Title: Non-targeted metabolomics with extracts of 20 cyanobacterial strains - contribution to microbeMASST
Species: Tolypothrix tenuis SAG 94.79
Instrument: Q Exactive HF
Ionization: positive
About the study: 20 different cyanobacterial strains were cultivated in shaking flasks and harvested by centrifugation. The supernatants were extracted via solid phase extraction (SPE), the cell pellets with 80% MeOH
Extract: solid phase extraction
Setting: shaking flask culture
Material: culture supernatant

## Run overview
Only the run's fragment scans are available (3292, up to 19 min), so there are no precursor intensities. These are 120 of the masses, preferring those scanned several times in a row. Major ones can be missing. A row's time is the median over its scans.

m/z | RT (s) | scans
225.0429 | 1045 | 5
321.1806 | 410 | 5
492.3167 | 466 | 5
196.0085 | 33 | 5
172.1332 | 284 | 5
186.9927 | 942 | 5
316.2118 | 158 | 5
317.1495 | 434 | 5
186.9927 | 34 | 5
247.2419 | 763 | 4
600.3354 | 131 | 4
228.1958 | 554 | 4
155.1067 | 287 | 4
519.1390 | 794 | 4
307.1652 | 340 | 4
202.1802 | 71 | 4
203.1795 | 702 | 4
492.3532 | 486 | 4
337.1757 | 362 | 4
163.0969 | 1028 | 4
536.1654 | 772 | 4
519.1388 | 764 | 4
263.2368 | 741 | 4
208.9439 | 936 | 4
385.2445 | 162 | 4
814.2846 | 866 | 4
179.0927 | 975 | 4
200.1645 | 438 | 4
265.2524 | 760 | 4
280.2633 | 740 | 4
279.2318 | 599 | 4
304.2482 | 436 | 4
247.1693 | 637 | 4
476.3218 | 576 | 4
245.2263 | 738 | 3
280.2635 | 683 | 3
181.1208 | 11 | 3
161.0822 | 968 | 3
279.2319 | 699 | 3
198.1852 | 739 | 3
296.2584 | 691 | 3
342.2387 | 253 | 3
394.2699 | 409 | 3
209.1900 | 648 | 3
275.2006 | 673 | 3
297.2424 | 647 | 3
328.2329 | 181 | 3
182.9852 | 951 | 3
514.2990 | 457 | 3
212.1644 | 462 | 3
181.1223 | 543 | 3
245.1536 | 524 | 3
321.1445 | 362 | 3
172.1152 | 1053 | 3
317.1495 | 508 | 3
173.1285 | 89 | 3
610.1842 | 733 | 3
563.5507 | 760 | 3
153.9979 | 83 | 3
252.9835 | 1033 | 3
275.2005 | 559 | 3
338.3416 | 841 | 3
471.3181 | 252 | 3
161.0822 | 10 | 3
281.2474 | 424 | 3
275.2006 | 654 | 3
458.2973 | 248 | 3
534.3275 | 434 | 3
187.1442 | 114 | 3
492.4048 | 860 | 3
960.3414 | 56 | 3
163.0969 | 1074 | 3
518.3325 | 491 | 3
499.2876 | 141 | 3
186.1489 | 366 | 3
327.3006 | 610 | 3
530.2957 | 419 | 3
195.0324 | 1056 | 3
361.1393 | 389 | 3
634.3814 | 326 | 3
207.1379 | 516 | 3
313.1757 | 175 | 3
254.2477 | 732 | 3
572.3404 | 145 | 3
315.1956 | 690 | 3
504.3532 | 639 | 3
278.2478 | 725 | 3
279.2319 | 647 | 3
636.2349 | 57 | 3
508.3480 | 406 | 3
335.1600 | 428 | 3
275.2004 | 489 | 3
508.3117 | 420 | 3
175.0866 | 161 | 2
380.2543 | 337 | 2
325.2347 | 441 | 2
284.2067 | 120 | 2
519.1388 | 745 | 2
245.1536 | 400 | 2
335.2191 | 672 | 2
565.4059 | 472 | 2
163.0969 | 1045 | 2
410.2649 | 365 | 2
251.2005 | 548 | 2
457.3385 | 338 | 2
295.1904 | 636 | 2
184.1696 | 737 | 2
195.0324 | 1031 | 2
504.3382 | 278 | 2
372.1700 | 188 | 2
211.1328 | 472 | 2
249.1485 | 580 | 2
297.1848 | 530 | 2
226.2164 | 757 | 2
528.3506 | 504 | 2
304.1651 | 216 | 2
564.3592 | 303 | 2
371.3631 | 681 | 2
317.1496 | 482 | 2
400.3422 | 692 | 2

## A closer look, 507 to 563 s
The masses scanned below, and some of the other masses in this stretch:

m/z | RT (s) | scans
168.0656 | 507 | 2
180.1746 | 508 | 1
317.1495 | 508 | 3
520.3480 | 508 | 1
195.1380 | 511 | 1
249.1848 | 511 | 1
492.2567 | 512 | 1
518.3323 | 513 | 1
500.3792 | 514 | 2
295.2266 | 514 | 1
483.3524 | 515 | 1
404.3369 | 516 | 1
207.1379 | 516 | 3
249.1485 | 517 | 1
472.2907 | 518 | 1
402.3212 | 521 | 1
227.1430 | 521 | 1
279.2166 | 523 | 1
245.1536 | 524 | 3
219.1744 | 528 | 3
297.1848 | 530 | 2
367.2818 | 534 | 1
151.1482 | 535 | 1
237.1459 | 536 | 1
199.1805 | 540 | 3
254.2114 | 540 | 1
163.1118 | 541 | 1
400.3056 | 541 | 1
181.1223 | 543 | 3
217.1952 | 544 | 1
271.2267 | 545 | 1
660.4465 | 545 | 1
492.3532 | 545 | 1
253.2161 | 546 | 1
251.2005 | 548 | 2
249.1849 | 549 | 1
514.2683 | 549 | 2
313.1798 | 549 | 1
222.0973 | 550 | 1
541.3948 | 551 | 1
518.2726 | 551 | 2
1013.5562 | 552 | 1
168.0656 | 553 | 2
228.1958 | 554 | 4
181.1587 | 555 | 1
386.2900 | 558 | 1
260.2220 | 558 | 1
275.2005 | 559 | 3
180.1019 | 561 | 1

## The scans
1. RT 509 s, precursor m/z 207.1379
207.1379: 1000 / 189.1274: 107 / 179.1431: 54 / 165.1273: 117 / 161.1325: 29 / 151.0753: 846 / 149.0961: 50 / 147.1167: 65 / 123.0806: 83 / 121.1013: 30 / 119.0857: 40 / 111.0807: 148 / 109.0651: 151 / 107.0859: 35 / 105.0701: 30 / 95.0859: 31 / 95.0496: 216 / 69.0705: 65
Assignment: The ion is C13H19O2+. (p = 1.00).
Assigned peaks: m/z 69.0705 C5H9+; m/z 95.0496 C6H7O+; m/z 107.0859 C8H11+; m/z 109.0651 C7H9O+ (C6H10O lost); m/z 111.0807 C7H11O+ (C6H8O lost); m/z 119.0857 C9H11+ (C4H8O2 lost); m/z 123.0806 C8H11O+ (C5H8O lost); m/z 147.1167 C11H15+ (C2H4O2 lost); m/z 149.0961 C10H13O+ (C3H6O lost); m/z 151.0753 C9H11O2+ (C4H8 lost); m/z 165.1273 C11H17O+ (C2H2O lost); m/z 179.1431 C12H19O+ (CO lost); m/z 189.1274 C13H17O+ (H2O lost); m/z 207.1379 C13H19O2+ (precursor)

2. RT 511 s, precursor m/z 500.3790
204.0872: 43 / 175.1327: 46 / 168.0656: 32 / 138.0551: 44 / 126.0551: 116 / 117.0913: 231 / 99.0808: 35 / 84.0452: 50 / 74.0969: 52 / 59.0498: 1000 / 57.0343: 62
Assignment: Tentatively PPG (8), CC(O)COC(C)COC(C)COC(C)COC(C)COC(C)COC(C)COC(C)CO (C24H50O9, [M+NH4]+). (p = 0.70). Class: Organooxygen compounds.
Candidates for C24H50O9 [M+NH4]+, with the chance of each: PPG (8), CC(O)COC(C)COC(C)COC(C)COC(C)COC(C)COC(C)COC(C)CO, p=70%; CC(O)COC(C)COC(C)COC(C)COCC(C)OCC(C)OCC(C)OCC(C)O, p=6%; not listed, p=24%
Assigned peaks: m/z 57.0343 C3H5O+; m/z 59.0498 C3H7O+; m/z 117.0913 C6H13O2+; m/z 175.1327 C9H19O3+; m/z 204.0872 C8H14NO5+

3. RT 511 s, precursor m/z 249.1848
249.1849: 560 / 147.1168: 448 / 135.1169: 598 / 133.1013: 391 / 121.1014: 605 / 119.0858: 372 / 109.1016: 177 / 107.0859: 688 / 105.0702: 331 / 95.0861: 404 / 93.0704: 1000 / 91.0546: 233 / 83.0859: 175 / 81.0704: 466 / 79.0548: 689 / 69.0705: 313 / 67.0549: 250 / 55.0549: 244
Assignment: The ion is C16H25O2+. (p = 1.00).
Assigned peaks: m/z 55.0549 C4H7+; m/z 67.0549 C5H7+; m/z 69.0705 C5H9+; m/z 79.0548 C6H7+; m/z 81.0704 C6H9+; m/z 83.0859 C6H11+; m/z 91.0546 C7H7+; m/z 93.0704 C7H9+; m/z 95.0861 C7H11+; m/z 105.0702 C8H9+; m/z 107.0859 C8H11+; m/z 109.1016 C8H13+; m/z 119.0858 C9H11+; m/z 121.1014 C9H13+; m/z 133.1013 C10H13+; m/z 135.1169 C10H15+; m/z 147.1168 C11H15+; m/z 249.1849 C16H25O2+ (precursor)

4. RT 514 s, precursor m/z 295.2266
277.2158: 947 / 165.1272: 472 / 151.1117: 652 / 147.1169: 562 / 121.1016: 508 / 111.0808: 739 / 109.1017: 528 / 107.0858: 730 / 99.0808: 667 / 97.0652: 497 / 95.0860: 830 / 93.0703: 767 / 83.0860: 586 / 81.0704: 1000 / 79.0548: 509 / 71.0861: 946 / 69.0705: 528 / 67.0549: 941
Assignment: The ion is C18H31O3+. (p = 1.00).
Assigned peaks: m/z 67.0549 C5H7+; m/z 69.0705 C5H9+; m/z 71.0861 C5H11+; m/z 79.0548 C6H7+; m/z 81.0704 C6H9+; m/z 83.0860 C6H11+; m/z 93.0703 C7H9+; m/z 95.0860 C7H11+; m/z 97.0652 C6H9O+; m/z 99.0808 C6H11O+; m/z 107.0858 C8H11+; m/z 109.1017 C8H13+; m/z 111.0808 C7H11O+; m/z 121.1016 C9H13+; m/z 147.1169 C11H15+; m/z 151.1117 C10H15O+; m/z 165.1272 C11H17O+

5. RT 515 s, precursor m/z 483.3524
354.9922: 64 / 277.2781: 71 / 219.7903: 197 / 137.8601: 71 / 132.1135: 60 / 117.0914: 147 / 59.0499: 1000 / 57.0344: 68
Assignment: Comes out with scan 2, and together they fit one molecule, C24H50O9, as [M+NH4]+ there and [M+H]+ here. Likely PPG (8), CC(O)COC(C)COC(C)COC(C)COC(C)COC(C)COC(C)COC(C)CO (C24H50O9, [M+H]+). (p = 0.84). Class: Organooxygen compounds.
Candidates for C24H50O9 [M+H]+, with the chance of each: PPG (8), CC(O)COC(C)COC(C)COC(C)COC(C)COC(C)COC(C)COC(C)CO, p=84%; not listed, p=16%
Assigned peaks: m/z 57.0344 C3H5O+; m/z 59.0499 C3H7O+; m/z 117.0914 C6H13O2+

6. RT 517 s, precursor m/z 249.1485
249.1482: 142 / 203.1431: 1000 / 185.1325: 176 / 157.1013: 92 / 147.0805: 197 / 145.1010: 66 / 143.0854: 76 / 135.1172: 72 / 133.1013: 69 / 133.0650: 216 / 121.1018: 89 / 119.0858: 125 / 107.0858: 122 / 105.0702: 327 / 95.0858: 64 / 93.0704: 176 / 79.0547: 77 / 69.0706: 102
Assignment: C15H21O3+; most likely C15H20O3 as [M+H]+. No structure assigned. (p = 0.94). Class: Prenol lipids.
Assigned peaks: m/z 69.0706 C5H9+; m/z 79.0547 C6H7+; m/z 93.0704 C7H9+; m/z 95.0858 C7H11+; m/z 105.0702 C8H9+; m/z 107.0858 C8H11+; m/z 119.0858 C9H11+; m/z 121.1018 C9H13+; m/z 133.0650 C9H9O+; m/z 133.1013 C10H13+; m/z 135.1172 C10H15+; m/z 143.0854 C11H11+; m/z 145.1010 C11H13+; m/z 147.0805 C10H11O+; m/z 157.1013 C12H13+ (C3H8O3 lost); m/z 185.1325 C14H17+ (CH2O2 + H2O lost); m/z 203.1431 C14H19O+ (CH2O2 lost); m/z 249.1482 C15H21O3+ (precursor)

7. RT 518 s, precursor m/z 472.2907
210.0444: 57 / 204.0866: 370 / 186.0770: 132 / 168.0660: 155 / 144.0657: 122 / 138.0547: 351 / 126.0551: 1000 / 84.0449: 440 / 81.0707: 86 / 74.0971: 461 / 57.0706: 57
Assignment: Best ion formula, uncertain: C24H42NO8+. (p = 0.78).
Assigned peaks: m/z 57.0706 C4H9+; m/z 74.0971 C4H12N+; m/z 81.0707 C6H9+; m/z 84.0449 C4H6NO+; m/z 126.0551 C6H8NO2+; m/z 138.0547 C7H8NO2+; m/z 144.0657 C6H10NO3+; m/z 168.0660 C8H10NO3+; m/z 186.0770 C8H12NO4+; m/z 204.0866 C8H14NO5+

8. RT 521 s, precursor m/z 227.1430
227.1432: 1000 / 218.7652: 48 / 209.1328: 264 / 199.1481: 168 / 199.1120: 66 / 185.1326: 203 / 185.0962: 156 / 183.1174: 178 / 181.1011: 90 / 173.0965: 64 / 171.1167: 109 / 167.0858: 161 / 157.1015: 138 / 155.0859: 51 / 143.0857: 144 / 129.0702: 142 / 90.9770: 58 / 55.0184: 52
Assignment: Precursor loses H2O to 209.1328, CO to 199.1481, C2H2O to 185.1326, C3H6 to 185.0962. By mass alone: 157.1015 C12H13+, 155.0859 C12H11+, 143.0857 C11H11+, 129.0702 C10H9+, 55.0184 C3H3O+. No formula scored well. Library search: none.

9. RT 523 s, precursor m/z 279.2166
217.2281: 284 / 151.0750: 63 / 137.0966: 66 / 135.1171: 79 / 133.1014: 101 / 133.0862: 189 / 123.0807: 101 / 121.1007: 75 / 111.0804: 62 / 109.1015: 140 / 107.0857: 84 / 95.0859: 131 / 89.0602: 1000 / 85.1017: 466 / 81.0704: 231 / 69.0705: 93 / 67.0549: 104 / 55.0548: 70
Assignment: Best ion formula, uncertain: C14H31O5+. (p = 0.80).
Assigned peaks: m/z 55.0548 C4H7+; m/z 67.0549 C5H7+; m/z 69.0705 C5H9+; m/z 81.0704 C6H9+; m/z 85.1017 C6H13+; m/z 89.0602 C4H9O2+; m/z 95.0859 C7H11+; m/z 107.0857 C8H11+; m/z 109.1015 C8H13+; m/z 111.0804 C7H11O+; m/z 121.1007 C9H13+; m/z 123.0807 C8H11O+; m/z 133.0862 C6H13O3+; m/z 133.1014 C10H13+; m/z 135.1171 C10H15+; m/z 137.0966 C9H13O+

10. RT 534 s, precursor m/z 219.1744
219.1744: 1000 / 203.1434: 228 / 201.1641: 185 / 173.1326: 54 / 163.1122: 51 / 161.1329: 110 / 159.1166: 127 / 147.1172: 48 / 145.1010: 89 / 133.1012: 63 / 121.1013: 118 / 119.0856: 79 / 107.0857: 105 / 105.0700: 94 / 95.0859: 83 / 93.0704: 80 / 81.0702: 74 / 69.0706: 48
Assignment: C15H23O+; most likely C15H22O as [M+H]+. No structure assigned. (p = 0.70).
Assigned peaks: m/z 69.0706 C5H9+; m/z 81.0702 C6H9+; m/z 93.0704 C7H9+; m/z 95.0859 C7H11+; m/z 105.0700 C8H9+; m/z 107.0857 C8H11+; m/z 119.0856 C9H11+; m/z 121.1013 C9H13+ (C6H10O lost); m/z 133.1012 C10H13+ (C5H10O lost); m/z 145.1010 C11H13+ (C4H10O lost); m/z 147.1172 C11H15+ (C4H8O lost); m/z 159.1166 C12H15+ (C3H8O lost); m/z 161.1329 C12H17+ (C3H6O lost); m/z 163.1122 C11H15O+ (C4H8 lost); m/z 173.1326 C13H17+ (C2H6O lost); m/z 201.1641 C15H21+ (H2O lost); m/z 203.1434 C14H19O+ (CH4 lost); m/z 219.1744 C15H23O+ (precursor)

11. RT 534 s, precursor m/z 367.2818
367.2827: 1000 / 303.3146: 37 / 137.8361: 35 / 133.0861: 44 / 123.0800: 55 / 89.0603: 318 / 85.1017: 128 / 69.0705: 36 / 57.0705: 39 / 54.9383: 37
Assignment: By mass alone: 133.0861 C6H13O3+, 89.0603 C4H9O2+, 85.1017 C6H13+, 57.0705 C4H9+. Candidate ion formulas, none certain: C20H40NaO4+, score 0.11. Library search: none.

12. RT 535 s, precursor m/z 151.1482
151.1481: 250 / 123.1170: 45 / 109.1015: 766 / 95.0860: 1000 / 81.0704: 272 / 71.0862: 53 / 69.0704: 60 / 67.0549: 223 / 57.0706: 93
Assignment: The ion is C11H19+. (p = 1.00).
Assigned peaks: m/z 57.0706 C4H9+ (C7H10 lost); m/z 67.0549 C5H7+ (C6H12 lost); m/z 69.0704 C5H9+ (C6H10 lost); m/z 71.0862 C5H11+ (C6H8 lost); m/z 81.0704 C6H9+ (C5H10 lost); m/z 95.0860 C7H11+ (C4H8 lost); m/z 109.1015 C8H13+ (C3H6 lost); m/z 123.1170 C9H15+ (C2H4 lost); m/z 151.1481 C11H19+ (precursor)

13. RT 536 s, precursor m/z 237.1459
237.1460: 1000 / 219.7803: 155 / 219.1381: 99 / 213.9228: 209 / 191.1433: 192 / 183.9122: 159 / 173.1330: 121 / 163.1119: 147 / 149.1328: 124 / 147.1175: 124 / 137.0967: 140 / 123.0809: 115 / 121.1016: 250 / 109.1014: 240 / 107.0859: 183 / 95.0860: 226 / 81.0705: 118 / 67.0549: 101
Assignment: Best ion formula, uncertain: C12H22NaO3+. This spectrum alone may not be enough to confirm it. (p = 0.77).
Assigned peaks: m/z 67.0549 C5H7+; m/z 81.0705 C6H9+; m/z 95.0860 C7H11+; m/z 107.0859 C8H11+; m/z 109.1014 C8H13+; m/z 121.1016 C9H13+; m/z 123.0809 C8H11O+; m/z 137.0967 C9H13O+; m/z 147.1175 C11H15+; m/z 149.1328 C11H17+; m/z 163.1119 C11H15O+; m/z 237.1460 C12H22NaO3+ (precursor)

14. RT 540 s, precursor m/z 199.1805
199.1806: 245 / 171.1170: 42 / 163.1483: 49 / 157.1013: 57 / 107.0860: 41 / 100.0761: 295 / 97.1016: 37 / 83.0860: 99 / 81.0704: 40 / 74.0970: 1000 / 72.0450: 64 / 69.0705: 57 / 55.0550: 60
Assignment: Tentatively 3-cyclohexyl-1,1-diethylurea, CCN(CC)C(=O)NC1CCCCC1 or a related isomer (C11H22N2O, [M+H]+). (p = 0.50). Class: Organic carbonic acids and derivatives.
Candidates for C11H22N2O [M+H]+, with the chance of each: 3-cyclohexyl-1,1-diethylurea, CCN(CC)C(=O)NC1CCCCC1, p=27%; not listed, p=73%
Assigned peaks: m/z 55.0550 C4H7+; m/z 69.0705 C5H9+; m/z 72.0450 C3H6NO+; m/z 74.0970 C4H12N+; m/z 81.0704 C6H9+; m/z 83.0860 C6H11+; m/z 100.0761 C5H10NO+ (C6H13N lost); m/z 107.0860 C8H11+; m/z 199.1806 C11H23N2O+ (precursor)

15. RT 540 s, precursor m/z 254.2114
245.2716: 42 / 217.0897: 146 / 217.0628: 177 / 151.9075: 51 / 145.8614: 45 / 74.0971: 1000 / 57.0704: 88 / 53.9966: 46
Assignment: Best ion formula, uncertain: C15H28NO2+. (p = 0.82).
Assigned peaks: m/z 53.9966 C2NO+; m/z 57.0704 C4H9+; m/z 74.0971 C4H12N+

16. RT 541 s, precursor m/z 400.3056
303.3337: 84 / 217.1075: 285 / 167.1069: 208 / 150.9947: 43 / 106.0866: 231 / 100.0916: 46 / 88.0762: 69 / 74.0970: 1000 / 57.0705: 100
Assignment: Best ion formula, uncertain: C22H42NO5+. (p = 0.71).
Assigned peaks: m/z 57.0705 C4H9+; m/z 74.0970 C4H12N+; m/z 88.0762 C4H10NO+; m/z 106.0866 C4H12NO2+; m/z 167.1069 C10H15O2+; m/z 217.1075 C10H17O5+

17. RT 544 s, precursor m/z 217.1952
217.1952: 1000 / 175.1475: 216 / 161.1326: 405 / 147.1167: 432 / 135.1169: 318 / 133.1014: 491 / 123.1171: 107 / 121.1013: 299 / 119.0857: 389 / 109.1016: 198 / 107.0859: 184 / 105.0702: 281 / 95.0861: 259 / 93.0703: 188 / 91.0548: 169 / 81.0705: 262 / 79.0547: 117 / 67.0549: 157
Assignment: The ion is C16H25+. (p = 1.00).
Assigned peaks: m/z 67.0549 C5H7+; m/z 79.0547 C6H7+; m/z 81.0705 C6H9+; m/z 91.0548 C7H7+; m/z 93.0703 C7H9+; m/z 95.0861 C7H11+; m/z 105.0702 C8H9+; m/z 107.0859 C8H11+; m/z 109.1016 C8H13+; m/z 119.0857 C9H11+ (C7H14 lost); m/z 121.1013 C9H13+ (C7H12 lost); m/z 123.1171 C9H15+ (C7H10 lost); m/z 133.1014 C10H13+ (C6H12 lost); m/z 135.1169 C10H15+ (C6H10 lost); m/z 147.1167 C11H15+ (C5H10 lost); m/z 161.1326 C12H17+ (C4H8 lost); m/z 175.1475 C13H19+ (C3H6 lost); m/z 217.1952 C16H25+ (precursor)

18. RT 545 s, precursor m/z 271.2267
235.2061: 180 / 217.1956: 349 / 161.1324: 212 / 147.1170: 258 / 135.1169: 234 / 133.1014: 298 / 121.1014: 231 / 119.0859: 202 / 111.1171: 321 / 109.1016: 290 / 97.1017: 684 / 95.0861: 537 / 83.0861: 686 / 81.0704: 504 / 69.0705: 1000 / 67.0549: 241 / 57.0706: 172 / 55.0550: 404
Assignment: The ion is C16H31O3+. (p = 1.00). Class: Fatty Acyls.
Assigned peaks: m/z 55.0550 C4H7+; m/z 57.0706 C4H9+; m/z 67.0549 C5H7+; m/z 69.0705 C5H9+; m/z 81.0704 C6H9+; m/z 83.0861 C6H11+; m/z 95.0861 C7H11+; m/z 97.1017 C7H13+; m/z 109.1016 C8H13+; m/z 111.1171 C8H15+; m/z 119.0859 C9H11+; m/z 121.1014 C9H13+; m/z 133.1014 C10H13+; m/z 135.1169 C10H15+; m/z 147.1170 C11H15+; m/z 217.1956 C16H25+ (3 H2O lost); m/z 235.2061 C16H27O+ (2 H2O lost)

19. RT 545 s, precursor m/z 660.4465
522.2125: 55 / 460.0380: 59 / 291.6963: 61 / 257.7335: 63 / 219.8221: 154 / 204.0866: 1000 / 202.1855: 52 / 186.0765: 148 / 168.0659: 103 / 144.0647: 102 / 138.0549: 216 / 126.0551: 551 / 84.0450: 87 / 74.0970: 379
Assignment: C38H62NO8+; most likely C38H61NO8 as [M+H]+. No structure assigned. (p = 0.85).
Candidates for C38H61NO8 [M+H]+, with the chance of each: Aridanin, CC(=O)NC1C(OC2CCC3(C)C(CCC4(C)C3CC=C3C5CC(C)(C)CCC5(C(=O)O)CCC34C)C2(C)C)OC(CO)C(O)C1O, p=17%; CC(=O)NC1C(OC2CCC3(C)C(CCC4(C)C3CC=C3C5C(C)C(C)CCC5(C(=O)O)CCC34C)C2(C)C)OC(CO)C(O)C1O, p=15%; not listed, p=68%
Assigned peaks: m/z 74.0970 C4H12N+; m/z 84.0450 C4H6NO+; m/z 126.0551 C6H8NO2+; m/z 138.0549 C7H8NO2+; m/z 168.0659 C8H10NO3+; m/z 186.0765 C8H12NO4+; m/z 204.0866 C8H14NO5+

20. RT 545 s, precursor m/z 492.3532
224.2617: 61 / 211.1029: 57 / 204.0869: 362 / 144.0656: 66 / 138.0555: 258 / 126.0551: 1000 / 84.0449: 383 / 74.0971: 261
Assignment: Formula only (level 4): ion C25H50NO8+; adduct uncertain.
Assigned peaks: m/z 204.0869 C8H14NO5+

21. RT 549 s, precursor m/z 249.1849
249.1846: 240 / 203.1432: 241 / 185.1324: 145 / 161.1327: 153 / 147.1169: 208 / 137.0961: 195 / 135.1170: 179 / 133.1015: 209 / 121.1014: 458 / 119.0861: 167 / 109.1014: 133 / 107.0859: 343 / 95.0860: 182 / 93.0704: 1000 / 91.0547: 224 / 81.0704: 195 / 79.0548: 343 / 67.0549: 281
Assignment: The ion is C16H25O2+. (p = 1.00).
Assigned peaks: m/z 67.0549 C5H7+; m/z 79.0548 C6H7+; m/z 81.0704 C6H9+; m/z 91.0547 C7H7+; m/z 93.0704 C7H9+; m/z 95.0860 C7H11+; m/z 107.0859 C8H11+; m/z 109.1014 C8H13+; m/z 119.0861 C9H11+; m/z 121.1014 C9H13+; m/z 133.1015 C10H13+; m/z 135.1170 C10H15+; m/z 137.0961 C9H13O+; m/z 147.1169 C11H15+; m/z 161.1327 C12H17+ (C4H8O2 lost); m/z 185.1324 C14H17+; m/z 203.1432 C14H19O+ (C2H6O lost); m/z 249.1846 C16H25O2+ (precursor)

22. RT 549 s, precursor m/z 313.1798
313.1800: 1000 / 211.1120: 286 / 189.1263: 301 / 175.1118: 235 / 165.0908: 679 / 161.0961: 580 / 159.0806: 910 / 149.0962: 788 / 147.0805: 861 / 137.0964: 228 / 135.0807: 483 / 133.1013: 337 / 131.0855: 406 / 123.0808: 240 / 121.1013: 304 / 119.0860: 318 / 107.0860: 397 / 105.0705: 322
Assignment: The ion is C20H25O3+. (p = 1.00).
Assigned peaks: m/z 105.0705 C8H9+; m/z 107.0860 C8H11+; m/z 119.0860 C9H11+; m/z 121.1013 C9H13+; m/z 123.0808 C8H11O+; m/z 131.0855 C10H11+; m/z 133.1013 C10H13+; m/z 135.0807 C9H11O+; m/z 137.0964 C9H13O+; m/z 147.0805 C10H11O+; m/z 149.0962 C10H13O+; m/z 159.0806 C11H11O+; m/z 161.0961 C11H13O+; m/z 165.0908 C10H13O2+; m/z 175.1118 C12H15O+; m/z 211.1120 C15H15O+; m/z 313.1800 C20H25O3+ (precursor)

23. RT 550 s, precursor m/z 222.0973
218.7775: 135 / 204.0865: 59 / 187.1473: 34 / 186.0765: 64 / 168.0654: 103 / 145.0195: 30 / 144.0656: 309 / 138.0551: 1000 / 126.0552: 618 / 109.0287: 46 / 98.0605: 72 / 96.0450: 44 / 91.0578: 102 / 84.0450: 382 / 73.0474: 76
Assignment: Level 2: N-acetylglucosamine | C8H15NO6 | [M+H]+ | CC(O)=NC1C(O)OC(CO)C(O)C1O Could also be N-Acetyl-D-Mannosamine (CC(=O)NC(C=O)C(O)C(O)C(O)CO). (Organic oxygen compounds / Organooxygen compounds).
Assigned peaks: m/z 84.0450 C4H6NO+; m/z 96.0450 C5H6NO+; m/z 98.0605 C5H8NO+; m/z 109.0287 C6H5O2+; m/z 126.0552 C6H8NO2+; m/z 138.0551 C7H8NO2+; m/z 144.0656 C6H10NO3+ (C2H6O3 lost); m/z 168.0654 C8H10NO3+ (3 H2O lost); m/z 186.0765 C8H12NO4+ (2 H2O lost); m/z 204.0865 C8H14NO5+ (H2O lost)

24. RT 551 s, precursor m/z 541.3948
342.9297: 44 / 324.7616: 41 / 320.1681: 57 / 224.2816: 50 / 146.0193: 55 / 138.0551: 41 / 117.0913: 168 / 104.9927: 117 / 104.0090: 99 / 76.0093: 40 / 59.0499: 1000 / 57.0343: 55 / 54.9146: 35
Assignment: Best ion formula, uncertain: C27H57O10+. This ion alone may not settle the call. (p = 0.66).
Assigned peaks: m/z 57.0343 C3H5O+; m/z 59.0499 C3H7O+; m/z 117.0913 C6H13O2+

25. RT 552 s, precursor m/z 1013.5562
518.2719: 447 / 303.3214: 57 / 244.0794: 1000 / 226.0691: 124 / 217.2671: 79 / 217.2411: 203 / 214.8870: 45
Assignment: Best ion formula, uncertain: C52H82N2NaO16+. (p = 0.54).
Assigned peaks: m/z 226.0691 C8H13NNaO5+; m/z 244.0794 C8H15NNaO6+

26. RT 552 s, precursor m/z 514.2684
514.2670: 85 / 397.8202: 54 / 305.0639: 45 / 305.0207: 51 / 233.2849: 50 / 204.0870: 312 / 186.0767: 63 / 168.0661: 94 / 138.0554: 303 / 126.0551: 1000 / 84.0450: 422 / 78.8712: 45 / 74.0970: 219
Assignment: By mass alone: 168.0661 C8H10NO3+, 138.0554 C7H8NO2+, 126.0551 C6H8NO2+, 84.0450 C4H6NO+, 74.0970 C4H12N+. Candidate ion formulas, none certain: C22H44NO10S+, score 0.23. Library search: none.

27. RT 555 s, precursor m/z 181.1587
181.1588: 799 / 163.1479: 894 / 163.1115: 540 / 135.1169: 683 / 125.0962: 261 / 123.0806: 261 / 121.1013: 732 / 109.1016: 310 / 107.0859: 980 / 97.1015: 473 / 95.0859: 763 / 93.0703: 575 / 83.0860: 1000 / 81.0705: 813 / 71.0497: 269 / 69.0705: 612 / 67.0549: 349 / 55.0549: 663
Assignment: The ion is C12H21O+. (p = 1.00).
Assigned peaks: m/z 55.0549 C4H7+; m/z 67.0549 C5H7+; m/z 69.0705 C5H9+; m/z 71.0497 C4H7O+; m/z 81.0705 C6H9+; m/z 83.0860 C6H11+ (C6H10O lost); m/z 93.0703 C7H9+ (C5H12O lost); m/z 95.0859 C7H11+ (C5H10O lost); m/z 97.1015 C7H13+ (C5H8O lost); m/z 107.0859 C8H11+ (C4H10O lost); m/z 109.1016 C8H13+ (C4H8O lost); m/z 121.1013 C9H13+ (C3H8O lost); m/z 123.0806 C8H11O+ (C4H10 lost); m/z 125.0962 C8H13O+ (C4H8 lost); m/z 135.1169 C10H15+ (C2H6O lost); m/z 163.1479 C12H19+ (H2O lost); m/z 181.1588 C12H21O+ (precursor)

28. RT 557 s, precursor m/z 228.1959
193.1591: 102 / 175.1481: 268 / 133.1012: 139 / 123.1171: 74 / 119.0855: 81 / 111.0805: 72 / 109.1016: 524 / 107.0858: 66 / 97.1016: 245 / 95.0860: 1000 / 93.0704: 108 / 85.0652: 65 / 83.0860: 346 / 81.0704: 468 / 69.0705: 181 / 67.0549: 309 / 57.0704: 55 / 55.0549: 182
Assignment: The ion is C13H26NO2+. (p = 1.00). Class: Fatty Acyls.
Assigned peaks: m/z 55.0549 C4H7+; m/z 57.0704 C4H9+; m/z 67.0549 C5H7+; m/z 69.0705 C5H9+; m/z 81.0704 C6H9+; m/z 83.0860 C6H11+; m/z 85.0652 C5H9O+; m/z 93.0704 C7H9+; m/z 95.0860 C7H11+; m/z 97.1016 C7H13+; m/z 107.0858 C8H11+; m/z 109.1016 C8H13+; m/z 111.0805 C7H11O+; m/z 119.0855 C9H11+; m/z 123.1171 C9H15+; m/z 133.1012 C10H13+; m/z 175.1481 C13H19+ (2 H2O + NH3 lost); m/z 193.1591 C13H21O+ (H2O + NH3 lost)

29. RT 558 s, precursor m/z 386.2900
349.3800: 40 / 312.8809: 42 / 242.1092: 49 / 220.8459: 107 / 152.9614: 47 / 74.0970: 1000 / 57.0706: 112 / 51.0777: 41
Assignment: Best ion formula, uncertain: C21H40NO5+. (p = 0.84).
Assigned peaks: m/z 57.0706 C4H9+; m/z 74.0970 C4H12N+

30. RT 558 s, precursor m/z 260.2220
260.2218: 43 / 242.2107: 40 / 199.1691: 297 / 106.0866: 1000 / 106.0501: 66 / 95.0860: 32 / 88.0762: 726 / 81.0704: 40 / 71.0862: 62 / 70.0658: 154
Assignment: Likely N,N-bis(2-hydroxyethyl)decanamide, CCCCCCCCCC(=O)N(CCO)CCO (C14H29NO3, [M+H]+). (p = 0.76). Class: Fatty Acyls.
Candidates for C14H29NO3 [M+H]+, with the chance of each: N,N-bis(2-hydroxyethyl)decanamide, CCCCCCCCCC(=O)N(CCO)CCO, p=76%; not listed, p=24%
Assigned peaks: m/z 70.0658 C4H8N+; m/z 71.0862 C5H11+ from *CCCCC; m/z 81.0704 C6H9+; m/z 88.0762 C4H10NO+; m/z 106.0501 C3H8NO3+; m/z 106.0866 C4H12NO2+ from *N(CCO)CCO; m/z 199.1691 C12H23O2+ (C2H7NO lost); m/z 260.2218 C14H30NO3+ (precursor)

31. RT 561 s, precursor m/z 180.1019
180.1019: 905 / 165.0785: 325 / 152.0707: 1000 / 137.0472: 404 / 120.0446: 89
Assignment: Tentatively ethyl 4-(methylamino)benzoate, CCOC(=O)c1ccc(NC)cc1 (C10H13NO2, [M+H]+). (p = 0.54). Class: Benzene and substituted derivatives.
Candidates for C10H13NO2 [M+H]+, with the chance of each: ethyl 4-(methylamino)benzoate, CCOC(=O)c1ccc(NC)cc1, p=54%; not listed, p=46%
Assigned peaks: m/z 120.0446 C7H6NO+ (C3H8O lost); m/z 137.0472 C7H7NO2+•; m/z 152.0707 C8H10NO2+ (C2H4 lost); m/z 165.0785 C9H11NO2+•; m/z 180.1019 C10H14NO2+ (precursor)

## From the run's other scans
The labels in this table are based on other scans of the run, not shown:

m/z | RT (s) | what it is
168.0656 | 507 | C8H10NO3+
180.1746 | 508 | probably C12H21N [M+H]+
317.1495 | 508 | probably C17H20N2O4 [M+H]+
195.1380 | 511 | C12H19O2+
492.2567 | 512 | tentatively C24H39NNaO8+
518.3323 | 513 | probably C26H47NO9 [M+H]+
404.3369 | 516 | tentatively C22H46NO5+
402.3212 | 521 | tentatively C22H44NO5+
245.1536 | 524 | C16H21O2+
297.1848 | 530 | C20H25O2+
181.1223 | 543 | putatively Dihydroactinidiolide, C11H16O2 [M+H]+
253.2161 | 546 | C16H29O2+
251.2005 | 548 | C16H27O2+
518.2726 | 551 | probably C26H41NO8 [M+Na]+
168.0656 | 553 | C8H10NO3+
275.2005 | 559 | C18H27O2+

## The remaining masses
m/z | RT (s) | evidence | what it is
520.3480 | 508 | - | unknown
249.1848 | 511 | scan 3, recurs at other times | C16H25O2+ (perhaps background, or a peak's tail)
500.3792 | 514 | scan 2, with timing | probably [M+NH4]+ of the molecule that gives 483.3524 (likely PPG (8)), usually a lab contaminant
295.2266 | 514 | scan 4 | C18H31O3+
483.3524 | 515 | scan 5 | likely PPG (8), C24H50O9 [M+H]+, usually a lab contaminant
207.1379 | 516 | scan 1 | C13H19O2+
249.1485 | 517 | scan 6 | probably C15H20O3 [M+H]+
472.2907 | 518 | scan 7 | tentatively C24H42NO8+
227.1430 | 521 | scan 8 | unknown
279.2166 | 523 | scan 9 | tentatively C14H31O5+
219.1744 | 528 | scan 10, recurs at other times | probably C15H22O [M+H]+ (perhaps background, or a peak's tail)
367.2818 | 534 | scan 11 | unknown
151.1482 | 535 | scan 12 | C11H19+
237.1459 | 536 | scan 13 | tentatively C12H22NaO3+
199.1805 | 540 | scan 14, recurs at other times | tentatively 3-cyclohexyl-1,1-diethylurea or an isomer, C11H22N2O [M+H]+ (perhaps background, or a peak's tail)
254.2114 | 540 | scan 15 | tentatively C15H28NO2+
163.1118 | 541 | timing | probably [M+H-H2O]+ of the molecule that gives 181.1223 (putatively Dihydroactinidiolide)
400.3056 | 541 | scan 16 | tentatively C22H42NO5+
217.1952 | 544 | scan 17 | C16H25+
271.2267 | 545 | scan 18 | C16H31O3+
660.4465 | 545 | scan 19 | probably C38H61NO8 [M+H]+
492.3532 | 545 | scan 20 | C25H50NO8+
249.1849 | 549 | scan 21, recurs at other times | C16H25O2+ (perhaps background, or a peak's tail)
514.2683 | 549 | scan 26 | unknown
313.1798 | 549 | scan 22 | C20H25O3+
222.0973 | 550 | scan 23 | putatively N-acetylglucosamine or an isomer, C8H15NO6 [M+H]+
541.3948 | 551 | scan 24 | tentatively C27H57O10+
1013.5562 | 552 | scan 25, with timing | probably [2M+Na]+ of the molecule that gives 518.2726 (C26H41NO8)
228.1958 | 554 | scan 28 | C13H26NO2+
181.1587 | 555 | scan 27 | C12H21O+
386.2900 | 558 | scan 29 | tentatively C21H40NO5+
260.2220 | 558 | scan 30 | likely N,N-bis(2-hydroxyethyl)decanamide, C14H29NO3 [M+H]+, usually a lab contaminant
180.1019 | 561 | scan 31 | tentatively ethyl 4-(methylamino)benzoate, C10H13NO2 [M+H]+

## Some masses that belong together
- At 515 s, 2 masses probably come from one molecule, likely PPG (8) (C24H50O9), usually a lab contaminant: 483.3524 [M+H]+ and 500.3792 [M+NH4]+.
- At 543 s, 2 masses probably come from one molecule, putatively Dihydroactinidiolide (C11H16O2): 181.1223 [M+H]+ and 163.1118 [M+H-H2O]+.
- At 551 s, 2 masses probably come from one molecule, C26H41NO8: 518.2726 [M+Na]+ and 1013.5562 [2M+Na]+.